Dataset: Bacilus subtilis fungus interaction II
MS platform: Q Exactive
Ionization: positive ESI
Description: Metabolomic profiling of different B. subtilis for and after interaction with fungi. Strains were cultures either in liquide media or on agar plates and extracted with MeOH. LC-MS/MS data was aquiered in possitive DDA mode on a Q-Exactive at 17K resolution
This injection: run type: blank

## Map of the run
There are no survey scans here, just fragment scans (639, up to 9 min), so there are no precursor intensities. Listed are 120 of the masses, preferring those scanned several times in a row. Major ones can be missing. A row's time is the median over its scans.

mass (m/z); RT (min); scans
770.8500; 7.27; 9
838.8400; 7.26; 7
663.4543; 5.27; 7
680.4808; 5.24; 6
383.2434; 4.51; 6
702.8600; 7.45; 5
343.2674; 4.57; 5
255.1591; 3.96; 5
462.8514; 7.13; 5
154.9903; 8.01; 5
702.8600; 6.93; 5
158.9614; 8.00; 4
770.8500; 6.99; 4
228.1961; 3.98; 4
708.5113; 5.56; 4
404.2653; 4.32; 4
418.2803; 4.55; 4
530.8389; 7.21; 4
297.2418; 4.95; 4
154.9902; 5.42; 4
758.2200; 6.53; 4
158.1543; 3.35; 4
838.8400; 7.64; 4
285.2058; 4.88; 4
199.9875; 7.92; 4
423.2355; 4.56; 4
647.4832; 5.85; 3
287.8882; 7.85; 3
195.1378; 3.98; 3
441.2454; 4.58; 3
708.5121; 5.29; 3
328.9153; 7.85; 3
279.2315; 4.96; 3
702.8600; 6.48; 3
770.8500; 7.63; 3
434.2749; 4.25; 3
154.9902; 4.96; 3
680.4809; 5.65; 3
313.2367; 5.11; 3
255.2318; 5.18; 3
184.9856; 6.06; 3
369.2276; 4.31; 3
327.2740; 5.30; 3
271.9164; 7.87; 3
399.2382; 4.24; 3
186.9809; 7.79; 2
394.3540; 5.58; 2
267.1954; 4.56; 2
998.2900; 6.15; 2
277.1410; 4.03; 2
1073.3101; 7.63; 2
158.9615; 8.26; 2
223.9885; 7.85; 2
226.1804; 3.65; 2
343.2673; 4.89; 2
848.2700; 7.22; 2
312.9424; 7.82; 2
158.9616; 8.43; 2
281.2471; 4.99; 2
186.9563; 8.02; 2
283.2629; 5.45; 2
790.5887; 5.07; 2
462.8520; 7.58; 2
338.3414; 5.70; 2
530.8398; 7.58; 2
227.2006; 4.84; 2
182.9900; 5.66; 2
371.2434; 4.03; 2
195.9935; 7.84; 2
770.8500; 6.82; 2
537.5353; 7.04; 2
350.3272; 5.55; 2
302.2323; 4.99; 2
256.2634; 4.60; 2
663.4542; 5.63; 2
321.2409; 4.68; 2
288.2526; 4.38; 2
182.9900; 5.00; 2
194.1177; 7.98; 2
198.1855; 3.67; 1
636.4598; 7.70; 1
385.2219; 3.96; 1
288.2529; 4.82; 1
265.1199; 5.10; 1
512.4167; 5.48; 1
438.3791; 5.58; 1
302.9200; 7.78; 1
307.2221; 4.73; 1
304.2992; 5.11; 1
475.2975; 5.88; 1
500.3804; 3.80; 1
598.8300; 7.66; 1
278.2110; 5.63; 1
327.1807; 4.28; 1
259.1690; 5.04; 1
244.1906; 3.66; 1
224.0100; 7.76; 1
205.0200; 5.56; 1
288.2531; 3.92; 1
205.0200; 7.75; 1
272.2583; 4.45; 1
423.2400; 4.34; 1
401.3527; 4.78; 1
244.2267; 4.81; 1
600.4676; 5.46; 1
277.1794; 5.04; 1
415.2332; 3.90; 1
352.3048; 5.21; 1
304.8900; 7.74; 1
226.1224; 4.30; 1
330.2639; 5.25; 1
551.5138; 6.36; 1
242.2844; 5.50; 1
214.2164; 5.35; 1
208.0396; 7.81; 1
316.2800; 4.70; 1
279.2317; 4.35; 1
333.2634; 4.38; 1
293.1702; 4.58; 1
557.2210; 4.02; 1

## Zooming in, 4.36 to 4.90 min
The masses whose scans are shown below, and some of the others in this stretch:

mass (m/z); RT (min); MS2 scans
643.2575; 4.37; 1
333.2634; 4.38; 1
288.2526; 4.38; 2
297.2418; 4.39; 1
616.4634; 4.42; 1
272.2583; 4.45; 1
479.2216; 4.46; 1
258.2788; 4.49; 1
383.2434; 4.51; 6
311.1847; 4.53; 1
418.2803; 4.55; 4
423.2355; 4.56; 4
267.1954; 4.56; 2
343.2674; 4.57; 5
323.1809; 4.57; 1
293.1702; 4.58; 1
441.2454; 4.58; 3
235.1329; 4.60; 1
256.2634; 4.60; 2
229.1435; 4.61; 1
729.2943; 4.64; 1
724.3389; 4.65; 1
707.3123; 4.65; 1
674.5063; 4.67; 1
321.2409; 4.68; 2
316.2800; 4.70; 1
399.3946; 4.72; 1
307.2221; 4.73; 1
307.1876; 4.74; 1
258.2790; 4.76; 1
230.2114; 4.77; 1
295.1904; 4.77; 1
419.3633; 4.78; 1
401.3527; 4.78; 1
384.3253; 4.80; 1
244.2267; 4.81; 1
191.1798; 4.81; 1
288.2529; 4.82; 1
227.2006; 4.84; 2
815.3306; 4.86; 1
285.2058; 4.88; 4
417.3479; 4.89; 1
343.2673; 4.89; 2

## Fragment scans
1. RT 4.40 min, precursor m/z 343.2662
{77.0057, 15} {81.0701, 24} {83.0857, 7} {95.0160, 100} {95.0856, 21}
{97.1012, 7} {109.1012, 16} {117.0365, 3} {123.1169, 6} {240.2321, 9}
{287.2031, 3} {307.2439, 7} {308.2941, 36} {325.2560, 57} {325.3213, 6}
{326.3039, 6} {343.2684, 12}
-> C20H39O2S+; most likely C20H38O2S as [M+H]+. No structure assigned. Estimated probability 0.74.
Ranked candidates for C20H38O2S [M+H]+: CCCCCC=CCC=CCCCCCCCCS(=O)CCO (in silico) (18%); something else (82%)
Annotated peaks: 343.2684 C20H39O2S+ (precursor); 325.2560 C20H37OS+; 307.2439 C20H35S+; 123.1169 C9H15+; 109.1012 C8H13+; 97.1012 C7H13+; 95.0856 C7H11+; 95.0160 C2H7O2S+; 83.0857 C6H11+; 81.0701 C6H9+; 77.0057 C2H5OS+

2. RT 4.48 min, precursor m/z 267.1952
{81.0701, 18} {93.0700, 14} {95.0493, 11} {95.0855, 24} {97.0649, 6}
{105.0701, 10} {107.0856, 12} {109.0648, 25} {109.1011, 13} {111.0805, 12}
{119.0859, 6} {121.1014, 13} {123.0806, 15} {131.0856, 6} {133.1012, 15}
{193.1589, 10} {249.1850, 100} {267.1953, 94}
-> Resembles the [M+H-2H2O]+ spectrum of FA 18:2;O3 (m/z 293.2111); the precursor differs by -C2H2. That gives C16H27O3+. Treat the relationship as a lead only.
Annotated peaks: 267.1953 C16H27O3+ (precursor); 249.1850 C16H25O2+; 133.1012 C10H13+; 131.0856 C10H11+; 123.0806 C8H11O+; 121.1014 C9H13+; 119.0859 C9H11+; 111.0805 C7H11O+; 109.1011 C8H13+; 109.0648 C7H9O+; 107.0856 C8H11+; 105.0701 C8H9+; 97.0649 C6H9O+; 95.0855 C7H11+; 95.0493 C6H7O+; 93.0700 C7H9+; 81.0701 C6H9+

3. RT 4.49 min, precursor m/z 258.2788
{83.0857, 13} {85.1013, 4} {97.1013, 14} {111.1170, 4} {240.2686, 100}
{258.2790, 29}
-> C16H36NO+; most likely C16H35NO as [M+H]+. No structure assigned. Estimated probability 0.95.
Ranked candidates for C16H35NO [M+H]+: 1-aminohexadecan-2-ol, CCCCCCCCCCCCCCC(O)CN (22%); CCCCCCCCCCCCC(O)CCCN (in silico) (3%); something else (75%)
Annotated peaks: 258.2790 C16H36NO+ (precursor); 240.2686 C16H34N+; 97.1013 C7H13+; 85.1013 C6H13+; 83.0857 C6H11+

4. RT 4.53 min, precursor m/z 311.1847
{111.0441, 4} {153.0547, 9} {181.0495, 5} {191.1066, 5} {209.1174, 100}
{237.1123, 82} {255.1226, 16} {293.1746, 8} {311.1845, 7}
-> C17H27O5+; most likely C17H26O5 as [M+H]+. No structure assigned. Estimated probability 0.83.
Annotated peaks: 311.1845 C17H27O5+ (precursor); 293.1746 C17H25O4+; 255.1226 C13H19O5+; 237.1123 C13H17O4+; 209.1174 C12H17O3+; 191.1066 C12H15O2+; 181.0495 C9H9O4+; 153.0547 C8H9O3+

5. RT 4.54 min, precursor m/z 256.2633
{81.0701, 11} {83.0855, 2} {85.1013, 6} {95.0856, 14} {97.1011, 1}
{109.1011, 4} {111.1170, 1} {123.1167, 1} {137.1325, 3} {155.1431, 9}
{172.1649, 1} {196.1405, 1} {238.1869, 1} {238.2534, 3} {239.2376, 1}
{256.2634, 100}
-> C16H34NO+; most likely C16H33NO as [M+H]+. No structure assigned. Estimated probability 0.75.
Ranked candidates for C16H33NO [M+H]+: CCCCCCCCCCCC=CCC(N)CO (in silico) (9%); 16-aminohexadecan-2-one, CC(=O)CCCCCCCCCCCCCCN (6%); something else (85%)
Annotated peaks: 256.2634 C16H34NO+ (precursor); 239.2376 C16H31O+; 238.2534 C16H32N+; 155.1431 C10H19O+; 137.1325 C10H17+; 123.1167 C9H15+; 111.1170 C8H15+; 109.1011 C8H13+; 97.1011 C7H13+; 95.0856 C7H11+; 85.1013 C6H13+; 83.0855 C6H11+; 81.0701 C6H9+

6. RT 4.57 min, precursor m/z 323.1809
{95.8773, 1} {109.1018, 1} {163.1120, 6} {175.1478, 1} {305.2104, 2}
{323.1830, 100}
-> Low-mass fragments fit 109.1018 C8H13+. Candidate ion formulas, none certain: C13H27N2O7+, score 0.25.

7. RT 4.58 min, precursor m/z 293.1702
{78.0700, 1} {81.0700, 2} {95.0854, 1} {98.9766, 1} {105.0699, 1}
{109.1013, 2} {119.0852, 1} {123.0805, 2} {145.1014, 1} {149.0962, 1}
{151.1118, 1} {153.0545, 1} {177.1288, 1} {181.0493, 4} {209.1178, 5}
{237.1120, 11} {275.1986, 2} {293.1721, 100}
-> Low-mass fragments fit 145.1014 C11H13+, 109.1013 C8H13+, 105.0699 C8H9+, 95.0854 C7H11+, 81.0700 C6H9+.

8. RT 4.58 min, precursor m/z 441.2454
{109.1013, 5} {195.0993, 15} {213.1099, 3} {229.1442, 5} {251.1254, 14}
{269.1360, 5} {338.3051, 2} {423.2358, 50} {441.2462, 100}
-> Best ion formula, uncertain: C21H38NaO8+.
Annotated peaks: 441.2462 C21H38NaO8+ (precursor); 423.2358 C21H36NaO7+; 269.1360 C12H22NaO5+; 251.1254 C12H20NaO4+; 229.1442 C12H21O4+; 213.1099 C9H18NaO4+; 195.0993 C9H16NaO3+; 109.1013 C8H13+

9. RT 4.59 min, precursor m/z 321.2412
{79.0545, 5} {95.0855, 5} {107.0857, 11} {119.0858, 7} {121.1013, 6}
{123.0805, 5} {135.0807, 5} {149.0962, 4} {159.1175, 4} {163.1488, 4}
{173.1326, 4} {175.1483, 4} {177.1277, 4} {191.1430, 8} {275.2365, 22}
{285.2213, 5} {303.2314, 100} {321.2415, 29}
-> Tentatively 12,15-Epoxy-13,14-dimethyloctadeca-12,14,16-trienoic acid, CC=Cc1oc(CCCCCCCCCCC(=O)O)c(C)c1C or a related isomer (C20H32O3, [M+H]+). Estimated probability 0.56.
Annotated peaks: 321.2415 C20H33O3+ (precursor); 303.2314 C20H31O2+; 285.2213 C20H29O+; 275.2365 C19H31O+; 191.1430 C13H19O+; 177.1277 C12H17O+; 175.1483 C13H19+; 135.0807 C9H11O+; 123.0805 C8H11O+; 121.1013 C9H13+; 119.0858 C9H11+; 107.0857 C8H11+; 95.0855 C7H11+; 79.0545 C6H7+

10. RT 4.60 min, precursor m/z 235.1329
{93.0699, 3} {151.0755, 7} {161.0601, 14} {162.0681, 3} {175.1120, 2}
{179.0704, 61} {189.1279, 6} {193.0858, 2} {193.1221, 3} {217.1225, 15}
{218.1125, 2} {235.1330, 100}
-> Composition C14H19O3+; not identified further. Estimated probability 1.00.
Annotated peaks: 235.1330 C14H19O3+ (precursor); 217.1225 C14H17O2+; 193.1221 C12H17O2+; 189.1279 C13H17O+; 179.0704 C10H11O3+; 161.0601 C10H9O2+; 151.0755 C9H11O2+; 93.0699 C7H9+

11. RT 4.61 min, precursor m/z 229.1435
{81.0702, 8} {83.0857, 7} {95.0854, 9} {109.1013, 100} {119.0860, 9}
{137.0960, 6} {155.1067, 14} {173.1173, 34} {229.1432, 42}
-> Composition C12H21O4+; not identified further. Estimated probability 1.00.
Annotated peaks: 229.1432 C12H21O4+ (precursor); 173.1173 C9H17O3+; 155.1067 C9H15O2+; 137.0960 C9H13O+; 119.0860 C9H11+; 109.1013 C8H13+; 95.0854 C7H11+; 83.0857 C6H11+; 81.0702 C6H9+

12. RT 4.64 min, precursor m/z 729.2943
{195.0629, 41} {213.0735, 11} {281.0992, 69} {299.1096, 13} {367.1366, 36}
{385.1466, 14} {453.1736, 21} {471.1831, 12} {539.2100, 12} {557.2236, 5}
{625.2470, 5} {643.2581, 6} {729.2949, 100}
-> C32H50NaO17+; most likely C32H50O17 as [M+Na]+. No structure assigned. Estimated probability 1.00.
Ranked candidates for C32H50O17 [M+Na]+: CC(O)CC(=O)OC(C)CC(=O)OC(C)CC(=O)OC(C)CC(=O)OC(C)CC(=O)OC(C)CC(=O)OC(C)CC(=O)OC(C)CC(=O)O (in silico) (23%); something else (77%)
Annotated peaks: 729.2949 C32H50NaO17+ (precursor); 471.1831 C20H32NaO11+; 385.1466 C16H26NaO9+; 367.1366 C16H24NaO8+; 299.1096 C12H20NaO7+; 281.0992 C12H18NaO6+; 213.0735 C8H14NaO5+; 195.0629 C8H12NaO4+

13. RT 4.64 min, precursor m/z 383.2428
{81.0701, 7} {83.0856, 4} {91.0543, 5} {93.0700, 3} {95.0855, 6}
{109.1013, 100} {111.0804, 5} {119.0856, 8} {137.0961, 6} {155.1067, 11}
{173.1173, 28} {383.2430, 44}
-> Candidate ion formulas, none certain: C21H35O6+, score 0.88. Assuming C21H35O6+: assigned product ions: 173.1173 C9H17O3+, 155.1067 C9H15O2+, 137.0961 C9H13O+, 119.0856 C9H11+, 111.0804 C7H11O+, 109.1013 C8H13+, 95.0855 C7H11+, 91.0543 C7H7+, 83.0856 C6H11+, 81.0701 C6H9+.

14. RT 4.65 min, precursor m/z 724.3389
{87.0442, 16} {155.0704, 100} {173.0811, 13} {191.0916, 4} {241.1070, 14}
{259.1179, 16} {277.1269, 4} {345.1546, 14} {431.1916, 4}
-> Comes out with scan 12, and together they fit one molecule, C32H50O17, as [M+Na]+ there and [M+NH4]+ here. The ion is then C32H54NO17+.
Ranked candidates for C32H50O17 [M+NH4]+: CC(O)CC(=O)OC(C)CC(=O)OC(C)CC(=O)OC(C)CC(=O)OC(C)CC(=O)OC(C)CC(=O)OC(C)CC(=O)OC(C)CC(=O)O (in silico) (24%); something else (76%)
Annotated peaks: 345.1546 C16H25O8+; 277.1269 C12H21O7+; 259.1179 C12H19O6+; 241.1070 C12H17O5+; 191.0916 C8H15O5+; 173.0811 C8H13O4+; 155.0704 C8H11O3+; 87.0442 C4H7O2+

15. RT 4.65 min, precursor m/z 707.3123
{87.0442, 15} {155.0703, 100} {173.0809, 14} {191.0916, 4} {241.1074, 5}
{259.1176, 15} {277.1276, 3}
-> Elutes with scan 12, and the two masses fit one molecule, C32H50O17, as [M+Na]+ there and [M+H]+ here. That would make the ion C32H51O17+.
Annotated peaks: 259.1176 C12H19O6+; 241.1074 C12H17O5+; 191.0916 C8H15O5+; 173.0809 C8H13O4+; 155.0703 C8H11O3+; 87.0442 C4H7O2+

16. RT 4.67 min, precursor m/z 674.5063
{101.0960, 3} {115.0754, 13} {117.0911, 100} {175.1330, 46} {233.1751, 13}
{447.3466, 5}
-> Likely PPG (11), CC(O)COC(C)COC(C)COC(C)COC(C)COC(C)COC(C)COC(C)COC(C)COC(C)COC(C)CO (C33H68O12, [M+NH4]+). Estimated probability 0.71.
Ranked candidates for C33H68O12 [M+NH4]+: PPG (11), CC(O)COC(C)COC(C)COC(C)COC(C)COC(C)COC(C)COC(C)COC(C)COC(C)COC(C)CO (71%); something else (29%)
Annotated peaks: 233.1751 C12H25O4+; 175.1330 C9H19O3+; 117.0911 C6H13O2+; 115.0754 C6H11O2+

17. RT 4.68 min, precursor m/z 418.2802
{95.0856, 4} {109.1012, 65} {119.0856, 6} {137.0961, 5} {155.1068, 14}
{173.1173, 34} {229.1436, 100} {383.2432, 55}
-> Best ion formula, uncertain: C21H40NO7+.
Annotated peaks: 383.2432 C21H35O6+; 229.1436 C12H21O4+; 173.1173 C9H17O3+; 155.1068 C9H15O2+; 137.0961 C9H13O+; 119.0856 C9H11+; 109.1012 C8H13+

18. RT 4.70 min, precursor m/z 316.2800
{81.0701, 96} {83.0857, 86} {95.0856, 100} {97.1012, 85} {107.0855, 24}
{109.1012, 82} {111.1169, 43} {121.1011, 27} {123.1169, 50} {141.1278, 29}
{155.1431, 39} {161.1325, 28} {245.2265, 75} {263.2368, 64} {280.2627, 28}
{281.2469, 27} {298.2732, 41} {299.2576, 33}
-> Low-mass fragments fit 111.1169 C8H15+, 109.1012 C8H13+, 107.0855 C8H11+, 97.1012 C7H13+, 95.0856 C7H11+, 83.0857 C6H11+, 81.0701 C6H9+.

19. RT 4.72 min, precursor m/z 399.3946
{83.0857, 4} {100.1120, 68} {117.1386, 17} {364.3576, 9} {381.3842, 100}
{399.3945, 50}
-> C24H51N2O2+; most likely C24H50N2O2 as [M+H]+. No structure assigned. Estimated probability 0.99.
Annotated peaks: 399.3945 C24H51N2O2+ (precursor); 381.3842 C24H49N2O+; 364.3576 C24H46NO+; 117.1386 C6H17N2+; 100.1120 C6H14N+; 83.0857 C6H11+

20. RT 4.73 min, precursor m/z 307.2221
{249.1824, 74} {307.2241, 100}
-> C17H32NaO3+; most likely C17H32O3 as [M+Na]+. No structure assigned. Estimated probability 0.74.
Annotated peaks: 307.2241 C17H32NaO3+ (precursor); 249.1824 C14H26NaO2+

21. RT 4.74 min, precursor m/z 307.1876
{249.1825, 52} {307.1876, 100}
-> Best ion formula, uncertain: C16H28NaO4+. Estimated probability 0.84.
Ranked candidates for C16H28O4 [M+Na]+: CC1CCC2(CC1C)OOC1(CCC(C)C(C)C1)OO2 (12%); 5-oxo-2-undecyloxolane-3-carboxylic acid, CCCCCCCCCCCC1OC(=O)CC1C(=O)O (4%); something else (84%)
Annotated peaks: 307.1876 C16H28NaO4+ (precursor); 249.1825 C14H26NaO2+

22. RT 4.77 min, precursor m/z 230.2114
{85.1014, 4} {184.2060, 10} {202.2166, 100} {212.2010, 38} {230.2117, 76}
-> C13H28NO2+; most likely C13H27NO2 as [M+H]+. No structure assigned. Estimated probability 0.98.
Annotated peaks: 230.2117 C13H28NO2+ (precursor); 212.2010 C13H26NO+; 202.2166 C12H28NO+; 184.2060 C12H26N+; 85.1014 C6H13+

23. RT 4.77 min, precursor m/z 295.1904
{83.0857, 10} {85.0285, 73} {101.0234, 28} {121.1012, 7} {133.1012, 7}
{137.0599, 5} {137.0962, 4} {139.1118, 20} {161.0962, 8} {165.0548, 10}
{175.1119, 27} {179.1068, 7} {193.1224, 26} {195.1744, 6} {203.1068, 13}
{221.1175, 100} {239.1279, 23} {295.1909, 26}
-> C17H27O4+; most likely C17H26O4 as [M+H]+. No structure assigned. Estimated probability 0.87.
Annotated peaks: 295.1909 C17H27O4+ (precursor); 239.1279 C13H19O4+; 221.1175 C13H17O3+; 195.1744 C13H23O+; 193.1224 C12H17O2+; 179.1068 C11H15O2+; 175.1119 C12H15O+; 165.0548 C9H9O3+; 161.0962 C11H13O+; 139.1118 C9H15O+; 137.0962 C9H13O+; 137.0599 C8H9O2+; 133.1012 C10H13+; 121.1012 C9H13+; 101.0234 C4H5O3+; 85.0285 C4H5O2+; 83.0857 C6H11+

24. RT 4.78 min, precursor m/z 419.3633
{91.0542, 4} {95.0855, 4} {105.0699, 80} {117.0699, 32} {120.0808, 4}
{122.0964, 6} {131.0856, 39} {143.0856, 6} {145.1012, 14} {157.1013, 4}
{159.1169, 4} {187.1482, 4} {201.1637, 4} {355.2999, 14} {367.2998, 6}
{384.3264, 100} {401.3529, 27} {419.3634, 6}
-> C26H47N2O2+; most likely C26H46N2O2 as [M+H]+. No structure assigned. Estimated probability 0.85.
Annotated peaks: 419.3634 C26H47N2O2+ (precursor); 401.3529 C26H45N2O+; 384.3264 C26H42NO+; 355.2999 C25H39O+; 187.1482 C14H19+; 159.1169 C12H15+; 157.1013 C12H13+; 145.1012 C11H13+; 143.0856 C11H11+; 131.0856 C10H11+; 122.0964 C8H12N+; 120.0808 C8H10N+; 117.0699 C9H9+; 105.0699 C8H9+; 95.0855 C7H11+; 91.0542 C7H7+

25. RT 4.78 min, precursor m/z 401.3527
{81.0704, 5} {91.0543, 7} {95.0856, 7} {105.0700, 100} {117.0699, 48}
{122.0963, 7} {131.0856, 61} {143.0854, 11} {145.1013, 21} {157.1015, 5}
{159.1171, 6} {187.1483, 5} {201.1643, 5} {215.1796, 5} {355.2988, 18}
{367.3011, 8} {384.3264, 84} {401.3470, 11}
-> Elutes with scan 24, and the two masses fit one molecule, C26H46N2O2, as [M+H]+ there and [M+H-H2O]+ here. The ion is then C26H45N2O+.
Annotated peaks: 384.3264 C26H42NO+; 355.2988 C25H39O+; 215.1796 C16H23+; 201.1643 C15H21+; 187.1483 C14H19+; 159.1171 C12H15+; 157.1015 C12H13+; 145.1013 C11H13+; 143.0854 C11H11+; 131.0856 C10H11+; 122.0963 C8H12N+; 117.0699 C9H9+; 105.0700 C8H9+; 95.0856 C7H11+; 91.0543 C7H7+; 81.0704 C6H9+

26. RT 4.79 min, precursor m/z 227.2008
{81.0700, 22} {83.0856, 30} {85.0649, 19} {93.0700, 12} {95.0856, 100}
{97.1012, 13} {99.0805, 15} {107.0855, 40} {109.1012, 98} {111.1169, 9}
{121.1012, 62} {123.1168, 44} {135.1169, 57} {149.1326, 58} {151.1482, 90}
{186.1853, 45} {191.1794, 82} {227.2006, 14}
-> C14H27O2+; most likely C14H26O2 as [M+H]+. No structure assigned. Estimated probability 0.94.
Annotated peaks: 227.2006 C14H27O2+ (precursor); 191.1794 C14H23+; 151.1482 C11H19+; 149.1326 C11H17+; 123.1168 C9H15+; 121.1012 C9H13+; 111.1169 C8H15+; 109.1012 C8H13+; 107.0855 C8H11+; 99.0805 C6H11O+; 97.1012 C7H13+; 95.0856 C7H11+; 93.0700 C7H9+; 85.0649 C5H9O+; 83.0856 C6H11+; 81.0700 C6H9+

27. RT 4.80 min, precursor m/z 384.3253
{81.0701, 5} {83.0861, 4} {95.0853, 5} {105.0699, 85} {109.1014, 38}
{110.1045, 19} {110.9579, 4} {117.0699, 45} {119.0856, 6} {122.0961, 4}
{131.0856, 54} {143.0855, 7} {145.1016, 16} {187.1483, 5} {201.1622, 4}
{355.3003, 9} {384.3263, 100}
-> Composition C26H42NO+; not identified further. Estimated probability 0.99.
Annotated peaks: 384.3263 C26H42NO+ (precursor); 355.3003 C25H39O+; 187.1483 C14H19+; 145.1016 C11H13+; 143.0855 C11H11+; 131.0856 C10H11+; 122.0961 C8H12N+; 119.0856 C9H11+; 117.0699 C9H9+; 109.1014 C8H13+; 105.0699 C8H9+; 95.0853 C7H11+; 83.0861 C6H11+; 81.0701 C6H9+

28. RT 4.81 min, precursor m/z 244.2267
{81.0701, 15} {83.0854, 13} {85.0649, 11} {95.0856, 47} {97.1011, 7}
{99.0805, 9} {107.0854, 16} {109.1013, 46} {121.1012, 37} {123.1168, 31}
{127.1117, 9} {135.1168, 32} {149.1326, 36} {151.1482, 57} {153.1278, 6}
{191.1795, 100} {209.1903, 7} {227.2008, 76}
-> Appears at about the same time as scan 26, and the two masses fit one molecule, C14H26O2, as [M+H]+ there and [M+NH4]+ here. So this ion is probably C14H30NO2+.
Annotated peaks: 227.2008 C14H27O2+; 209.1903 C14H25O+; 191.1795 C14H23+; 151.1482 C11H19+; 149.1326 C11H17+; 127.1117 C8H15O+; 123.1168 C9H15+; 121.1012 C9H13+; 109.1013 C8H13+; 107.0854 C8H11+; 99.0805 C6H11O+; 97.1011 C7H13+; 95.0856 C7H11+; 85.0649 C5H9O+; 83.0854 C6H11+; 81.0701 C6H9+

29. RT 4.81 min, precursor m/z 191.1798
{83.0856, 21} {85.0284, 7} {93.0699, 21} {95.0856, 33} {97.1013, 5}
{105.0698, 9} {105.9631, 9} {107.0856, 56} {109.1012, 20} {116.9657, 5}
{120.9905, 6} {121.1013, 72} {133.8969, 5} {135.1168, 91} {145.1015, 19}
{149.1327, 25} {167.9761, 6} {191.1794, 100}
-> Comes out with scan 26, and the two masses fit one molecule, C14H26O2, as [M+H]+ there and [M+H-2H2O]+ here. The ion is then C14H23+.
Annotated peaks: 191.1794 C14H23+ (precursor); 149.1327 C11H17+; 135.1168 C10H15+; 121.1013 C9H13+; 109.1012 C8H13+; 107.0856 C8H11+; 105.0698 C8H9+; 97.1013 C7H13+; 95.0856 C7H11+; 93.0699 C7H9+; 83.0856 C6H11+

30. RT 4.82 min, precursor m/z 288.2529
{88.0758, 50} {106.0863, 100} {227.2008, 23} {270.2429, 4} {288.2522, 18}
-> [M+H]+ of C16H33NO3: Lauryl diethanolamide, CCCCCCCCCCCC(=O)N(CCO)CCO, or an isomer much like it. Estimated probability 0.99.
Ranked candidates for C16H33NO3 [M+H]+: Lauryl diethanolamide, CCCCCCCCCCCC(=O)N(CCO)CCO (16%); something else (84%)
Annotated peaks: 288.2522 C16H34NO3+ (precursor); 227.2008 C14H27O2+; 106.0863 C4H12NO2+; 88.0758 C4H10NO+

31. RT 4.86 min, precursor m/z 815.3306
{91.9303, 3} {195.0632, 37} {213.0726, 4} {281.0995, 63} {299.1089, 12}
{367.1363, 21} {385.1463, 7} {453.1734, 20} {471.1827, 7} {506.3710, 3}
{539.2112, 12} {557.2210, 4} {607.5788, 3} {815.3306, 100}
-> Likely CC(O)CC(=O)OC(C)CC(=O)OC(C)CC(=O)OC(C)CC(=O)OC(C)CC(=O)OC(C)CC(=O)OC(C)CC(=O)OC(C)CC(=O)OC(C)CC(=O)O (C36H56O19, [M+Na]+). Estimated probability 0.78.
Ranked candidates for C36H56O19 [M+Na]+: CC(O)CC(=O)OC(C)CC(=O)OC(C)CC(=O)OC(C)CC(=O)OC(C)CC(=O)OC(C)CC(=O)OC(C)CC(=O)OC(C)CC(=O)OC(C)CC(=O)O (78%); something else (22%)
Annotated peaks: 815.3306 C36H56NaO19+ (precursor); 471.1827 C20H32NaO11+; 385.1463 C16H26NaO9+; 367.1363 C16H24NaO8+; 299.1089 C12H20NaO7+; 281.0995 C12H18NaO6+; 213.0726 C8H14NaO5+; 195.0632 C8H12NaO4+

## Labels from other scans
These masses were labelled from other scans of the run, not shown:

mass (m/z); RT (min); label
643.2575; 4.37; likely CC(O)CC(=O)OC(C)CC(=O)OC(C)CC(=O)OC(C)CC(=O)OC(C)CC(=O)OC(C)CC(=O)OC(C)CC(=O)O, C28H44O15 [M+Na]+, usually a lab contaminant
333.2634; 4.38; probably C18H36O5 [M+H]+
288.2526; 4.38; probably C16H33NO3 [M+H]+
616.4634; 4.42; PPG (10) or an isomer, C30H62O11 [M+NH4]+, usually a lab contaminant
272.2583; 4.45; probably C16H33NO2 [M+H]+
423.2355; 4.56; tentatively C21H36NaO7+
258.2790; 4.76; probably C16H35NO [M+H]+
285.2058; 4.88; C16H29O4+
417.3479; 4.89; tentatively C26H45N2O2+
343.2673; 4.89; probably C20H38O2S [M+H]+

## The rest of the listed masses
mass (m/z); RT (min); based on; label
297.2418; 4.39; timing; probably [M+H-2H2O]+ of the molecule that gives 333.2634 (C18H36O5)
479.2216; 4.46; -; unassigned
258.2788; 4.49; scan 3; probably C16H35NO [M+H]+
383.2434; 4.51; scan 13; unassigned
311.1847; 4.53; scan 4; probably C17H26O5 [M+H]+
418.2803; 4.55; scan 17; tentatively C21H40NO7+
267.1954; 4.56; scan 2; C16H27O3+
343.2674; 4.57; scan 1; probably C20H38O2S [M+H]+
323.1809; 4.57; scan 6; unassigned
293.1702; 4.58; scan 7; unassigned
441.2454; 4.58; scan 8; tentatively C21H38NaO8+
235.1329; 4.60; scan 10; C14H19O3+
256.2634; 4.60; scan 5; probably C16H33NO [M+H]+
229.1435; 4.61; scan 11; C12H21O4+
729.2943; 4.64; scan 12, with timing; probably [M+Na]+ of the molecule that gives 724.3389 (C32H50O17)
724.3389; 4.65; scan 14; probably C32H50O17 [M+NH4]+
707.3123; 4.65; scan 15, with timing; probably [M+H]+ of the molecule that gives 724.3389 (C32H50O17)
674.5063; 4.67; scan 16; likely PPG (11), C33H68O12 [M+NH4]+, usually a lab contaminant
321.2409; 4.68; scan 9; tentatively 12,15-Epoxy-13,14-dimethyloctadeca-12,14,16-trienoic acid or an isomer, C20H32O3 [M+H]+
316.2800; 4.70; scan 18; unassigned
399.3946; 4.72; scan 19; probably C24H50N2O2 [M+H]+
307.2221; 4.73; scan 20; probably C17H32O3 [M+Na]+
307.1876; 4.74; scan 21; tentatively C16H28NaO4+
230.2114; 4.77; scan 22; probably C13H27NO2 [M+H]+
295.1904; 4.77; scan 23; probably C17H26O4 [M+H]+
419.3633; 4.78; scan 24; probably C26H46N2O2 [M+H]+
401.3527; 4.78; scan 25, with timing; probably [M+H-H2O]+ of the molecule that gives 419.3633 (C26H46N2O2)
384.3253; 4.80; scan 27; C26H42NO+
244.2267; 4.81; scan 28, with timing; probably [M+NH4]+ of the molecule that gives 227.2006 (C14H26O2)
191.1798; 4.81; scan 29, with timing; probably [M+H-2H2O]+ of the molecule that gives 227.2006 (C14H26O2)
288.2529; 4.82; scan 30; Lauryl diethanolamide or an isomer, C16H33NO3 [M+H]+, usually a lab contaminant
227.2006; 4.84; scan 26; probably C14H26O2 [M+H]+
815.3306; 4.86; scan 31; likely CC(O)CC(=O)OC(C)CC(=O)OC(C)CC(=O)OC(C)CC(=O)OC(C)CC(=O)OC(C)CC(=O)OC(C)CC(=O)OC(C)CC(=O)OC(C)CC(=O)O, C36H56O19 [M+Na]+, usually a lab contaminant

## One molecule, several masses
- At 4.38 min, 2 masses probably come from one molecule, C18H36O5: 333.2634 [M+H]+ and 297.2418 [M+H-2H2O]+.
- At 4.65 min, 3 masses probably come from one molecule, C32H50O17: 724.3389 [M+NH4]+, 707.3123 [M+H]+ and 729.2943 [M+Na]+.
- At 4.78 min, 2 masses probably come from one molecule, C26H46N2O2: 419.3633 [M+H]+ and 401.3527 [M+H-H2O]+.
- At 4.84 min, 3 masses probably come from one molecule, C14H26O2: 227.2006 [M+H]+, 244.2267 [M+NH4]+ and 191.1798 [M+H-2H2O]+.